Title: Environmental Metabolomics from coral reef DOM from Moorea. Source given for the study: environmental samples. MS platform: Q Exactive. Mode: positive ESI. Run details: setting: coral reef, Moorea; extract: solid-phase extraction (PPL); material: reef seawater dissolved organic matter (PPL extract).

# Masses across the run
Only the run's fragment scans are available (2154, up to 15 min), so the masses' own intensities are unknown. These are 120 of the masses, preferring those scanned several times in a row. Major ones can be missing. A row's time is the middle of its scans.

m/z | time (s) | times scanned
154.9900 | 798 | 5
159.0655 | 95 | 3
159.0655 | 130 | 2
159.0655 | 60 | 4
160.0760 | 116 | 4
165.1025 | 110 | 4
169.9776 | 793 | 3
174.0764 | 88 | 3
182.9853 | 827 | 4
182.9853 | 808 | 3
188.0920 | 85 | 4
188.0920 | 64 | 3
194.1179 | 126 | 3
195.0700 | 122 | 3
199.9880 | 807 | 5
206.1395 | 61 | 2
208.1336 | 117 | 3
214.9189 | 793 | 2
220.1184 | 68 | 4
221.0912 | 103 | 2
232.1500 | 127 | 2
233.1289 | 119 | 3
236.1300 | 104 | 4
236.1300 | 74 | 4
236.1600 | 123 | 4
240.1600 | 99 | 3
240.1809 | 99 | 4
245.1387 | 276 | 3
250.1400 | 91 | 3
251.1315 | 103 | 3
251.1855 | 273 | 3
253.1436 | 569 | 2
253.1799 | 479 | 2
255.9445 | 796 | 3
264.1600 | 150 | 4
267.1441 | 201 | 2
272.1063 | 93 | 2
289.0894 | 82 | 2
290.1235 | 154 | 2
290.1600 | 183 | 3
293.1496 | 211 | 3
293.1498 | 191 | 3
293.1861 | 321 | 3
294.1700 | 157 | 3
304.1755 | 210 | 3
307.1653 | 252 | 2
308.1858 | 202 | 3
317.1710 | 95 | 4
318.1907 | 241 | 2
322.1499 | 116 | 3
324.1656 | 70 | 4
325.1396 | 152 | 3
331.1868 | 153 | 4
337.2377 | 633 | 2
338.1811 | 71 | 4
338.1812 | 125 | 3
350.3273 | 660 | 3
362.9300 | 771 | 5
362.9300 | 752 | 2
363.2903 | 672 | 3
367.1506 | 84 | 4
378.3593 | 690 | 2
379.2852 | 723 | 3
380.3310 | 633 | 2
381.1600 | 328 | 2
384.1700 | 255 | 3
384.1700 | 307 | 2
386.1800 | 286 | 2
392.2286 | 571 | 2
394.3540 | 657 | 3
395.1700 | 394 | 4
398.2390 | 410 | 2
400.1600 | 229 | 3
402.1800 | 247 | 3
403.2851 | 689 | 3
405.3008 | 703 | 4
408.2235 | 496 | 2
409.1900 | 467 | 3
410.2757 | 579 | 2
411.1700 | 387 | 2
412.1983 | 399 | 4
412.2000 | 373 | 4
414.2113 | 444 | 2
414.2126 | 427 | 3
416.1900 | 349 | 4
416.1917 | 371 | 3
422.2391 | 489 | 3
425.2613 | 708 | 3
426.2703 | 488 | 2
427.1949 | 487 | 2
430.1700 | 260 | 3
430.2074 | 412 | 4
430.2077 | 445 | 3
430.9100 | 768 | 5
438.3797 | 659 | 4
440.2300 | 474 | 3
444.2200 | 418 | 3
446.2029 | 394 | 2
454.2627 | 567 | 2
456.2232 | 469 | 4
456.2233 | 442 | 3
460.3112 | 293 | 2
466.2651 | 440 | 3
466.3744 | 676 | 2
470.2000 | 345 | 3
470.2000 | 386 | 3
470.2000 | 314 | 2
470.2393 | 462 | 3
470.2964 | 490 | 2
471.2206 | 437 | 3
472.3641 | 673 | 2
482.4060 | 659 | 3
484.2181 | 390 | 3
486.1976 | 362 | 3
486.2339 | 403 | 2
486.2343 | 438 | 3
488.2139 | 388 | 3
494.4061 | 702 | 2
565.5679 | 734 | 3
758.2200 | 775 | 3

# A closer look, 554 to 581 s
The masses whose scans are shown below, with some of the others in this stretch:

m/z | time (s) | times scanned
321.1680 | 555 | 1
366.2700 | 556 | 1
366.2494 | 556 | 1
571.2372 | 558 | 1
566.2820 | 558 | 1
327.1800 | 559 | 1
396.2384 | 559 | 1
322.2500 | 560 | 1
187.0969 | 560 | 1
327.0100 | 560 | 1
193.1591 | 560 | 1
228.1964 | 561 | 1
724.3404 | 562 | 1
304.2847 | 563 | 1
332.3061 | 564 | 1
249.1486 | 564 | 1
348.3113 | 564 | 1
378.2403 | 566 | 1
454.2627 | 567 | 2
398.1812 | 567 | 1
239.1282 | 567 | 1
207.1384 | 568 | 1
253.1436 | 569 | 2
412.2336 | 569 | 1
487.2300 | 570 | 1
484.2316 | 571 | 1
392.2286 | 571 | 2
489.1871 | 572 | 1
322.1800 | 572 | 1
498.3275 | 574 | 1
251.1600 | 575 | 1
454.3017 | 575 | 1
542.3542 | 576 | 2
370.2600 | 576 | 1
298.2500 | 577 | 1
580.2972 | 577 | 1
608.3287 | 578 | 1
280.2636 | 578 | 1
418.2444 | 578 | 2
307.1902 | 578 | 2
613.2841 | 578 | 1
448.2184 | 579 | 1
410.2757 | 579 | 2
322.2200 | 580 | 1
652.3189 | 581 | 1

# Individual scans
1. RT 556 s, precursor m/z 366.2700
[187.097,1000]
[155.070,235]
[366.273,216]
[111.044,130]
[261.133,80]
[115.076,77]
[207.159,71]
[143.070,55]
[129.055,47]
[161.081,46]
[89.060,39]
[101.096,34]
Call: By mass alone: 155.070 C8H11O3+, 143.070 C7H11O3+, 115.076 C6H11O2+, 111.044 C6H7O2+. Formula: undetermined. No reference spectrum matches.

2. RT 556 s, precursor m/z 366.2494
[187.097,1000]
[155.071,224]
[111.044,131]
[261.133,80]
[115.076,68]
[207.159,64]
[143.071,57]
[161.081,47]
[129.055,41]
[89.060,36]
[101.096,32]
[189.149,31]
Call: C17H36NO7+; most likely C17H32O7 as [M+NH4]+. No structure assigned. Confidence 0.99.
Assigned peaks: 207.159: C10H23O4+; 187.097: C9H15O4+; 161.081: C7H13O4+; 155.071: C8H11O3+; 143.071: C7H11O3+; 129.055: C6H9O3+; 115.076: C6H11O2+; 111.044: C6H7O2+
Ranked candidates for C17H32O7 [M+NH4]+: CCCCOCCOCCOCCOC(=O)CCCCC(=O)OC (in silico), p=15%; none of these, p=85%

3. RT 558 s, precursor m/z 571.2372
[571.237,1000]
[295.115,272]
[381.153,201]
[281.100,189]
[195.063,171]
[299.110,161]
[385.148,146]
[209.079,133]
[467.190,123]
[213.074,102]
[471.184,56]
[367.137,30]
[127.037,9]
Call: C25H40NaO13+; most likely C25H40O13 as [M+Na]+. No structure assigned. Confidence 0.99.
Assigned peaks: 571.237: C25H40NaO13+ precursor; 471.184: C20H32NaO11+; 467.190: C21H32NaO10+; 385.148: C16H26NaO9+; 381.153: C17H26NaO8+; 367.137: C16H24NaO8+; 299.110: C12H20NaO7+; 295.115: C13H20NaO6+; 281.100: C12H18NaO6+; 213.074: C8H14NaO5+; 209.079: C9H14NaO4+; 195.063: C8H12NaO4+
Ranked candidates for C25H40O13 [M+Na]+: COC(=O)CC(C)OC(=O)CC(C)OC(=O)CC(C)OC(=O)CC(C)OC(=O)CC(C)OC(=O)CC(C)O (in silico), p=18%; CCC(O)C(=O)OC(CC)C(=O)OC(CC)C(=O)OC(CC)C(=O)OC(CC)C(=O)OC(CC)C(=O)OC, p=4%; none of these, p=78%

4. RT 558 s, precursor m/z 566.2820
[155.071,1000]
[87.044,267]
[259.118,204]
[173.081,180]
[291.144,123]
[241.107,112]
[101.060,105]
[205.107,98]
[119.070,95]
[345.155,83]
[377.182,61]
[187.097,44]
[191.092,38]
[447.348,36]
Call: Appears at about the same time as scan 3, and the two masses fit one molecule, C25H40O13, as [M+Na]+ there and [M+NH4]+ here. So this ion is probably C25H44NO13+.
Assigned peaks: 377.182: C17H29O9+; 345.155: C16H25O8+; 291.144: C13H23O7+; 259.118: C12H19O6+; 241.107: C12H17O5+; 205.107: C9H17O5+; 187.097: C9H15O4+; 173.081: C8H13O4+; 155.071: C8H11O3+; 119.070: C5H11O3+; 101.060: C5H9O2+; 87.044: C4H7O2+
Ranked candidates for C25H40O13 [M+NH4]+: COC(=O)CC(C)OC(=O)CC(C)OC(=O)CC(C)OC(=O)CC(C)OC(=O)CC(C)OC(=O)CC(C)O (in silico), p=16%; none of these, p=84%

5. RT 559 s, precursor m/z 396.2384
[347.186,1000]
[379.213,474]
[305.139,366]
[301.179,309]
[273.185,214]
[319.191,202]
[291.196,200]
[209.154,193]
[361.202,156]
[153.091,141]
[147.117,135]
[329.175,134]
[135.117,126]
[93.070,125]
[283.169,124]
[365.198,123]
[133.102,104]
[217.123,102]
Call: C21H34NO6+; most likely C21H30O6 as [M+NH4]+. No structure assigned. Confidence 0.97.
Assigned peaks: 379.213: C21H31O6+ (loss of NH3); 361.202: C21H29O5+ (loss of H2O + NH3); 347.186: C20H27O5+; 329.175: C20H25O4+; 319.191: C19H27O4+ (loss of C2H7NO2); 301.179: C19H25O3+; 291.196: C18H27O3+; 283.169: C19H23O2+; 273.185: C18H25O2+; 217.123: C14H17O2+; 209.154: C13H21O2+; 153.091: C9H13O2+; 147.117: C11H15+; 135.117: C10H15+; 133.102: C10H13+; 93.070: C7H9+

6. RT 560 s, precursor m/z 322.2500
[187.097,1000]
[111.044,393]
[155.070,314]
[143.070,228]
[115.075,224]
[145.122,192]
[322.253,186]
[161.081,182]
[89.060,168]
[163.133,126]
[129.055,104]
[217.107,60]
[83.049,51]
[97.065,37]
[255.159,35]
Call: By mass alone: 145.122 C8H17O2+, 115.075 C6H11O2+, 111.044 C6H7O2+, 89.060 C4H9O2+, 83.049 C5H7O+. Commonly read as 89.060 (polyethylene glycol unit), though other structures fit. Formula: undetermined. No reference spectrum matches.

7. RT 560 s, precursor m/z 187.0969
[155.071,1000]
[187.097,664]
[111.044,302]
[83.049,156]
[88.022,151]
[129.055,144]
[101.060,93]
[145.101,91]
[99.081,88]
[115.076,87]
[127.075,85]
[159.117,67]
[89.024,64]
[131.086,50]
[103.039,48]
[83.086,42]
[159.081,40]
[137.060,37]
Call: C9H15O4+; most likely C9H14O4 as [M+H]+. No structure assigned. Confidence 0.73.
Assigned peaks: 187.097: C9H15O4+ precursor; 155.071: C8H11O3+ (loss of CH4O); 129.055: C6H9O3+ (loss of C3H6O); 127.075: C7H11O2+ (loss of C2H4O2); 115.076: C6H11O2+ (loss of C3H4O2); 111.044: C6H7O2+ (loss of C3H8O2); 103.039: C4H7O3+ (loss of C5H8O); 101.060: C5H9O2+ (loss of C4H6O2); 99.081: C6H11O+ (loss of C3H4O3); 83.086: C6H11+; 83.049: C5H7O+

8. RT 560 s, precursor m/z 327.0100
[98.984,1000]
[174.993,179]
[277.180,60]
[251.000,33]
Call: Tentative composition C9H19Cl3O4P+. Confidence 0.82.

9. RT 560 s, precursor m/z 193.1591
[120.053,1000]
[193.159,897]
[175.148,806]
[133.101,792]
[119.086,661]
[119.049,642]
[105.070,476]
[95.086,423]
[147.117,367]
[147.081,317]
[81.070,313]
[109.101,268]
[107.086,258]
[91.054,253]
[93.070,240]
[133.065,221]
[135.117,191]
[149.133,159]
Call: Ion formula C13H21O+; adduct and structure open. Possibly formed in the source. Confidence 1.00.
Assigned peaks: 193.159: C13H21O+ precursor; 175.148: C13H19+ (loss of H2O); 149.133: C11H17+ (loss of C2H4O); 147.117: C11H15+ (loss of C2H6O); 135.117: C10H15+ (loss of C3H6O); 133.101: C10H13+ (loss of C3H8O); 119.086: C9H11+ (loss of C4H10O); 109.101: C8H13+ (loss of C5H8O); 107.086: C8H11+ (loss of C5H10O); 105.070: C8H9+ (loss of C5H12O); 95.086: C7H11+ (loss of C6H10O); 93.070: C7H9+; 91.054: C7H7+; 81.070: C6H9+

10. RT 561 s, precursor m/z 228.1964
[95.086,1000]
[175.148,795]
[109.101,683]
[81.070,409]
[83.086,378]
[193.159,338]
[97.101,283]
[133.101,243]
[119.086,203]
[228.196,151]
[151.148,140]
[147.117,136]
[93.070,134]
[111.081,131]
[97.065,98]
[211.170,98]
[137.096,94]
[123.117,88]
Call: Ion formula C13H26NO2+; adduct and structure open. Confidence 1.00.
Assigned peaks: 228.196: C13H26NO2+ precursor; 211.170: C13H23O2+ (loss of NH3); 193.159: C13H21O+ (loss of H2O + NH3); 175.148: C13H19+ (loss of 2 H2O + NH3); 151.148: C11H19+ (loss of C2H7NO2); 147.117: C11H15+; 133.101: C10H13+; 123.117: C9H15+; 119.086: C9H11+; 111.081: C7H11O+; 109.101: C8H13+; 97.101: C7H13+; 97.065: C6H9O+; 95.086: C7H11+; 93.070: C7H9+; 83.086: C6H11+; 81.070: C6H9+

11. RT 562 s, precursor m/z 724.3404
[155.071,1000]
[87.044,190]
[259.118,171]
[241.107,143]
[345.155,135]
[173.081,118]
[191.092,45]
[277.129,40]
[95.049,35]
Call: C32H54NO17+; most likely C32H50O17 as [M+NH4]+. No structure assigned. Confidence 0.99.
Assigned peaks: 345.155: C16H25O8+; 277.129: C12H21O7+; 259.118: C12H19O6+; 241.107: C12H17O5+; 191.092: C8H15O5+; 173.081: C8H13O4+; 155.071: C8H11O3+; 87.044: C4H7O2+
Ranked candidates for C32H50O17 [M+NH4]+: CC(O)CC(=O)OC(C)CC(=O)OC(C)CC(=O)OC(C)CC(=O)OC(C)CC(=O)OC(C)CC(=O)OC(C)CC(=O)OC(C)CC(=O)O (in silico), p=24%; none of these, p=76%

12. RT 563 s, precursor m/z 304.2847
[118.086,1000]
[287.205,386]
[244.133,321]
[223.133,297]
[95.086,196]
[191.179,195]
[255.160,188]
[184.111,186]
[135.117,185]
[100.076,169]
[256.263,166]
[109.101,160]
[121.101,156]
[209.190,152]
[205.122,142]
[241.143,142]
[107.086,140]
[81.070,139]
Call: Tentative composition C17H38NO3+. A better scan would help confirm this. Confidence 0.87.
Assigned peaks: 256.263: C16H34NO+ (loss of CH4O2); 209.190: C14H25O+; 191.179: C14H23+; 135.117: C10H15+; 121.101: C9H13+; 118.086: C5H12NO2+; 109.101: C8H13+; 107.086: C8H11+; 100.076: C5H10NO+; 95.086: C7H11+; 81.070: C6H9+

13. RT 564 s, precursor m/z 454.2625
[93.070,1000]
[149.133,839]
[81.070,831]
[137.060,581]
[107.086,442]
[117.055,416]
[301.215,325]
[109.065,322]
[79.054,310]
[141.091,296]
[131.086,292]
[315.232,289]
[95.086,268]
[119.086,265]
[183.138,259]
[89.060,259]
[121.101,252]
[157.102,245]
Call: Tentative composition C24H40NO5S+. Confidence 0.51.
Assigned peaks: 315.232: C21H31O2+; 183.138: C11H19O2+; 157.102: C12H13+; 149.133: C11H17+; 141.091: C8H13O2+; 137.060: C8H9O2+; 131.086: C10H11+; 121.101: C9H13+; 119.086: C9H11+; 117.055: C5H9O3+; 109.065: C7H9O+; 107.086: C8H11+; 95.086: C7H11+; 93.070: C7H9+; 81.070: C6H9+; 79.054: C6H7+

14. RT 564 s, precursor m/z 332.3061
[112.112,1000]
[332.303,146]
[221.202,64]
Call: Tentative composition C21H38N3+. Confidence 0.81.
Assigned peaks: 332.303: C21H38N3+ precursor; 221.202: C14H25N2+; 112.112: C7H14N+

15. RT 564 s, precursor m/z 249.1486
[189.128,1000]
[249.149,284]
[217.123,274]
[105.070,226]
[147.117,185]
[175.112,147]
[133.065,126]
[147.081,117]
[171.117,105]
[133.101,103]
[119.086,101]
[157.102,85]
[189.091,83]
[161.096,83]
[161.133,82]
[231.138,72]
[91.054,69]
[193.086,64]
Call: Ion formula C15H21O3+; adduct and structure open. Confidence 1.00.
Assigned peaks: 249.149: C15H21O3+ precursor; 231.138: C15H19O2+ (loss of H2O); 217.123: C14H17O2+ (loss of CH4O); 193.086: C11H13O3+ (loss of C4H8); 189.128: C13H17O+ (loss of C2H4O2); 189.091: C12H13O2+ (loss of C3H8O); 175.112: C12H15O+ (loss of C3H6O2); 171.117: C13H15+ (loss of C2H6O3); 161.133: C12H17+ (loss of C3H4O3); 161.096: C11H13O+ (loss of C4H8O2); 157.102: C12H13+ (loss of C3H8O3); 147.117: C11H15+; 147.081: C10H11O+; 133.101: C10H13+; 133.065: C9H9O+; 119.086: C9H11+; 105.070: C8H9+; 91.054: C7H7+

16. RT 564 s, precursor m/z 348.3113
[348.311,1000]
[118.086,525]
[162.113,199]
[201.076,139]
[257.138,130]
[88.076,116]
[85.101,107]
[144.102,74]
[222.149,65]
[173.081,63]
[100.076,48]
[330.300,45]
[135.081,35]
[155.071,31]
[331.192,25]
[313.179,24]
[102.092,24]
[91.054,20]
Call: C19H42NO4+; most likely C19H41NO4 as [M+H]+. No structure assigned. Confidence 0.91.
Assigned peaks: 348.311: C19H42NO4+ precursor; 330.300: C19H40NO3+ (loss of H2O); 162.113: C7H16NO3+; 144.102: C7H14NO2+; 135.081: C9H11O+; 118.086: C5H12NO2+; 102.092: C5H12NO+; 100.076: C5H10NO+; 88.076: C4H10NO+; 85.101: C6H13+
Ranked candidates for C19H41NO4 [M+H]+: 1-[bis(2-hydroxyethyl)amino]-3-dodecoxypropan-2-ol, CCCCCCCCCCCCOCC(O)CN(CCO)CCO, p=47%; none of these, p=53%

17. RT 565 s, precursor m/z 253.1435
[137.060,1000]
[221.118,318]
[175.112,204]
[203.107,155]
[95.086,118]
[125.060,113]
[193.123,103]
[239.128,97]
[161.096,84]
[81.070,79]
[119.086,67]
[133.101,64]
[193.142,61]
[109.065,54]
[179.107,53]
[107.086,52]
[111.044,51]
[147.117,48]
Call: C14H21O4+; most likely C14H20O4 as [M+H]+. No structure assigned. Confidence 0.71.
Assigned peaks: 239.128: C13H19O4+ (loss of CH2); 221.118: C13H17O3+ (loss of CH4O); 203.107: C13H15O2+; 193.123: C12H17O2+ (loss of C2H4O2); 179.107: C11H15O2+ (loss of C3H6O2); 175.112: C12H15O+ (loss of C2H6O3); 161.096: C11H13O+ (loss of C3H8O3); 147.117: C11H15+; 137.060: C8H9O2+; 133.101: C10H13+; 125.060: C7H9O2+; 119.086: C9H11+; 111.044: C6H7O2+; 109.065: C7H9O+; 107.086: C8H11+; 95.086: C7H11+; 81.070: C6H9+

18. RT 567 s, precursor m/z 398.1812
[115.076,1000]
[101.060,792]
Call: Candidate ion formulas, none certain: C19H28NO8+ 0.89. Assuming C19H28NO8+: fragment formulas: 115.076 C6H11O2+, 101.060 C5H9O2+. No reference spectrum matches.

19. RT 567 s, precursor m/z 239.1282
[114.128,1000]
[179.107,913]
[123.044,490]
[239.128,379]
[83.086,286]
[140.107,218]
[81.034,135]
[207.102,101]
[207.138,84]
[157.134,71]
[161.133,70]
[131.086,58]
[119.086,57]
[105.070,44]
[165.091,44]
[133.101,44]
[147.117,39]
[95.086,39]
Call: C13H19O4+; most likely C13H18O4 as [M+H]+. No structure assigned. Confidence 0.94.
Assigned peaks: 239.128: C13H19O4+ precursor; 207.102: C12H15O3+ (loss of CH4O); 179.107: C11H15O2+ (loss of C2H4O2); 165.091: C10H13O2+ (loss of C3H6O2); 161.133: C12H17+ (loss of CH2O4); 133.101: C10H13+; 131.086: C10H11+; 123.044: C7H7O2+; 119.086: C9H11+; 105.070: C8H9+; 83.086: C6H11+; 81.034: C5H5O+

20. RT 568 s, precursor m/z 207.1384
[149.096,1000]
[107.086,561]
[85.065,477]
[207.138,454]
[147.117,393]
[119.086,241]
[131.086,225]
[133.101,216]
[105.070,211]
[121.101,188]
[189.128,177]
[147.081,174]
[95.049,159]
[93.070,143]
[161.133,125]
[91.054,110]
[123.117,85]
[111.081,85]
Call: Ion formula C13H19O2+; adduct and structure open. Confidence 1.00.
Assigned peaks: 207.138: C13H19O2+ precursor; 189.128: C13H17O+ (loss of H2O); 161.133: C12H17+ (loss of CH2O2); 149.096: C10H13O+ (loss of C3H6O); 147.117: C11H15+ (loss of C2H4O2); 147.081: C10H11O+ (loss of C3H8O); 133.101: C10H13+ (loss of C3H6O2); 131.086: C10H11+ (loss of C3H8O2); 123.117: C9H15+ (loss of C4H4O2); 121.101: C9H13+ (loss of C4H6O2); 119.086: C9H11+ (loss of C4H8O2); 111.081: C7H11O+ (loss of C6H8O); 107.086: C8H11+; 105.070: C8H9+; 95.049: C6H7O+; 93.070: C7H9+; 91.054: C7H7+; 85.065: C5H9O+

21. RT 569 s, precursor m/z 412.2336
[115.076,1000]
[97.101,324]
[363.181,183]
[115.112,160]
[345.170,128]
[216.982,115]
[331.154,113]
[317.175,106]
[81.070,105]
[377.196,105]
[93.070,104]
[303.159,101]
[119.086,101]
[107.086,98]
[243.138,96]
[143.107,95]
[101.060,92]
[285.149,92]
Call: Tentative composition C21H34NO7+. Confidence 0.89.
Assigned peaks: 377.196: C21H29O6+ (loss of H2O + NH3); 363.181: C20H27O6+; 345.170: C20H25O5+; 331.154: C19H23O5+; 317.175: C19H25O4+; 303.159: C18H23O4+; 285.149: C18H21O3+; 143.107: C8H15O2+; 119.086: C9H11+; 115.112: C7H15O+; 115.076: C6H11O2+; 107.086: C8H11+; 101.060: C5H9O2+; 97.101: C7H13+; 93.070: C7H9+; 81.070: C6H9+

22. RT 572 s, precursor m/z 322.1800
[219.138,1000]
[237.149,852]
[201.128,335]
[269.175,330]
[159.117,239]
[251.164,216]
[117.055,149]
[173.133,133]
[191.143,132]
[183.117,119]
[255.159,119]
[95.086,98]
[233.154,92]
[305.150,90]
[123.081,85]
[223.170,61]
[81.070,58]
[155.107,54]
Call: By mass alone: 173.133 C13H17+, 159.117 C12H15+, 155.107 C9H15O2+, 123.081 C8H11O+, 117.055 C5H9O3+, 95.086 C7H11+, 81.070 C6H9+. Formula: undetermined. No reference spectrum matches.

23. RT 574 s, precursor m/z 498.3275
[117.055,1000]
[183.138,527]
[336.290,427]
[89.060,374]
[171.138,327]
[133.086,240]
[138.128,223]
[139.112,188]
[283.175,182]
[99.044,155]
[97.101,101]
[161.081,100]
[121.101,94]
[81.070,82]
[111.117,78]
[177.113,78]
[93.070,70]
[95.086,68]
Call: Ion formula C23H48NO10+; adduct and structure open. Confidence 1.00.
Assigned peaks: 336.290: C21H38NO2+; 283.175: C12H27O7+; 183.138: C11H19O2+; 177.113: C8H17O4+; 171.138: C10H19O2+; 161.081: C7H13O4+; 139.112: C9H15O+; 133.086: C6H13O3+; 121.101: C9H13+; 117.055: C5H9O3+; 111.117: C8H15+; 99.044: C5H7O2+; 97.101: C7H13+; 95.086: C7H11+; 93.070: C7H9+; 89.060: C4H9O2+; 81.070: C6H9+

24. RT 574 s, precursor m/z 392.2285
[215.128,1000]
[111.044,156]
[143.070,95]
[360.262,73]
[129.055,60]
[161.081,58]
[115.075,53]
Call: C18H34NO8+; most likely C18H30O8 as [M+NH4]+. No structure assigned. Confidence 0.98.
Assigned peaks: 215.128: C11H19O4+; 161.081: C7H13O4+; 143.070: C7H11O3+; 129.055: C6H9O3+; 115.075: C6H11O2+; 111.044: C6H7O2+
Ranked candidates for C18H30O8 [M+NH4]+: COC(=O)CCCCC(=O)OCCCCOC(=O)CCCCC(=O)OC, p=26%; none of these, p=74%

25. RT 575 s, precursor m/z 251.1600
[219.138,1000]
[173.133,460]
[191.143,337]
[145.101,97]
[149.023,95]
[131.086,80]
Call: Formula: undetermined. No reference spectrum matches.

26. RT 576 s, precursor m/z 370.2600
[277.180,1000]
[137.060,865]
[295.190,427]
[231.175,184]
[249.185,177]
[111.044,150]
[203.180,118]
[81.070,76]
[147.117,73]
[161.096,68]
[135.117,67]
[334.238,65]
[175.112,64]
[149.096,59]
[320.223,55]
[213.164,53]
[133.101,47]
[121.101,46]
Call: Tentative composition C20H36NO5+. Confidence 0.84.
Assigned peaks: 334.238: C20H32NO3+ (loss of 2 H2O); 320.223: C19H30NO3+; 295.190: C17H27O4+ (loss of C3H9NO); 277.180: C17H25O3+; 249.185: C16H25O2+; 203.180: C15H23+; 175.112: C12H15O+; 161.096: C11H13O+; 149.096: C10H13O+; 147.117: C11H15+; 137.060: C8H9O2+; 135.117: C10H15+; 133.101: C10H13+; 121.101: C9H13+; 111.044: C6H7O2+; 81.070: C6H9+

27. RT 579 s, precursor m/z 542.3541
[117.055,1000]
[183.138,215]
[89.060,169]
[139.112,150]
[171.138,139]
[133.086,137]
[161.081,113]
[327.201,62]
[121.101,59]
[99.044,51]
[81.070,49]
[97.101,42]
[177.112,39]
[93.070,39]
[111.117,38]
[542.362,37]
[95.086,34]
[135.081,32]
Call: C25H52NO11+; most likely C25H48O11 as [M+NH4]+. No structure assigned. Confidence 0.98.
Assigned peaks: 327.201: C14H31O8+; 183.138: C11H19O2+; 171.138: C10H19O2+; 161.081: C7H13O4+; 139.112: C9H15O+; 133.086: C6H13O3+; 121.101: C9H13+; 117.055: C5H9O3+; 99.044: C5H7O2+; 97.101: C7H13+; 89.060: C4H9O2+; 81.070: C6H9+

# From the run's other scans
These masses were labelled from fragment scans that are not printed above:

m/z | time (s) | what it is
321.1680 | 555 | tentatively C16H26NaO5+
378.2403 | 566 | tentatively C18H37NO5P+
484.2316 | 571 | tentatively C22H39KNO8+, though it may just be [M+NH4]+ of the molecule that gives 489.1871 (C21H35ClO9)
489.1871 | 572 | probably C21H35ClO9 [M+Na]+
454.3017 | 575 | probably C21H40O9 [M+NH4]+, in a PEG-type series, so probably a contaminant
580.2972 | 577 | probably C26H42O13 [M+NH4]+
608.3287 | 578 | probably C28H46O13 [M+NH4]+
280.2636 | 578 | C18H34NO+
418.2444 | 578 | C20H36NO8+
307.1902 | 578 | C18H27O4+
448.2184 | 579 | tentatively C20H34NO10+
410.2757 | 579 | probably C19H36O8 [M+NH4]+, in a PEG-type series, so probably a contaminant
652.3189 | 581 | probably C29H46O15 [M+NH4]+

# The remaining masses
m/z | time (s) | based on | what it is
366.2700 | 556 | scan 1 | unknown
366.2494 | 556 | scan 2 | probably C17H32O7 [M+NH4]+, in a PEG-type series, so probably a contaminant
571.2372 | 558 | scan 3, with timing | probably [M+Na]+ of the molecule that gives 566.2820 (C25H40O13)
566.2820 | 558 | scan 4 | probably C25H40O13 [M+NH4]+
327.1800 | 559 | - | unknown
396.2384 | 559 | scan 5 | probably C21H30O6 [M+NH4]+
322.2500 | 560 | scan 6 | unknown
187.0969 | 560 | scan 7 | probably C9H14O4 [M+H]+
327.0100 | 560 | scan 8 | tentatively C9H19Cl3O4P+
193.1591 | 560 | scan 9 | C13H21O+
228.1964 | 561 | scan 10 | C13H26NO2+
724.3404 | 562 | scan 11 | probably C32H50O17 [M+NH4]+
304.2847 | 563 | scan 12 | tentatively C17H38NO3+
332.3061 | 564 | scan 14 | tentatively C21H38N3+
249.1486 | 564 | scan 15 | C15H21O3+
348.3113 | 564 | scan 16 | probably C19H41NO4 [M+H]+
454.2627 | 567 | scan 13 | tentatively C24H40NO5S+
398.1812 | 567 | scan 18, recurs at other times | unknown (perhaps background, or a peak's tail)
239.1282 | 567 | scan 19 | probably C13H18O4 [M+H]+
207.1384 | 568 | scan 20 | C13H19O2+
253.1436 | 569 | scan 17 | probably C14H20O4 [M+H]+
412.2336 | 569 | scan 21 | tentatively C21H34NO7+
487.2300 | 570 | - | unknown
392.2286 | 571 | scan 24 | probably C18H30O8 [M+NH4]+
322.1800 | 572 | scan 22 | unknown
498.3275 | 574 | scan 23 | C23H48NO10+, in a PEG-type series, so probably a contaminant
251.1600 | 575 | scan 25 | unknown
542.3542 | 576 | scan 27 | probably C25H48O11 [M+NH4]+, in a PEG-type series, so probably a contaminant
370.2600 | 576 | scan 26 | tentatively C20H36NO5+
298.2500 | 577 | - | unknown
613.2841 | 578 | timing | probably [M+Na]+ of the molecule that gives 608.3287 (C28H46O13)
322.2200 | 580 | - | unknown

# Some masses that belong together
- At 558 s, 2 masses probably come from one molecule, C25H40O13: 566.2820 [M+NH4]+ and 571.2372 [M+Na]+.
- At 578 s, 2 masses probably come from one molecule, C28H46O13: 608.3287 [M+NH4]+ and 613.2841 [M+Na]+.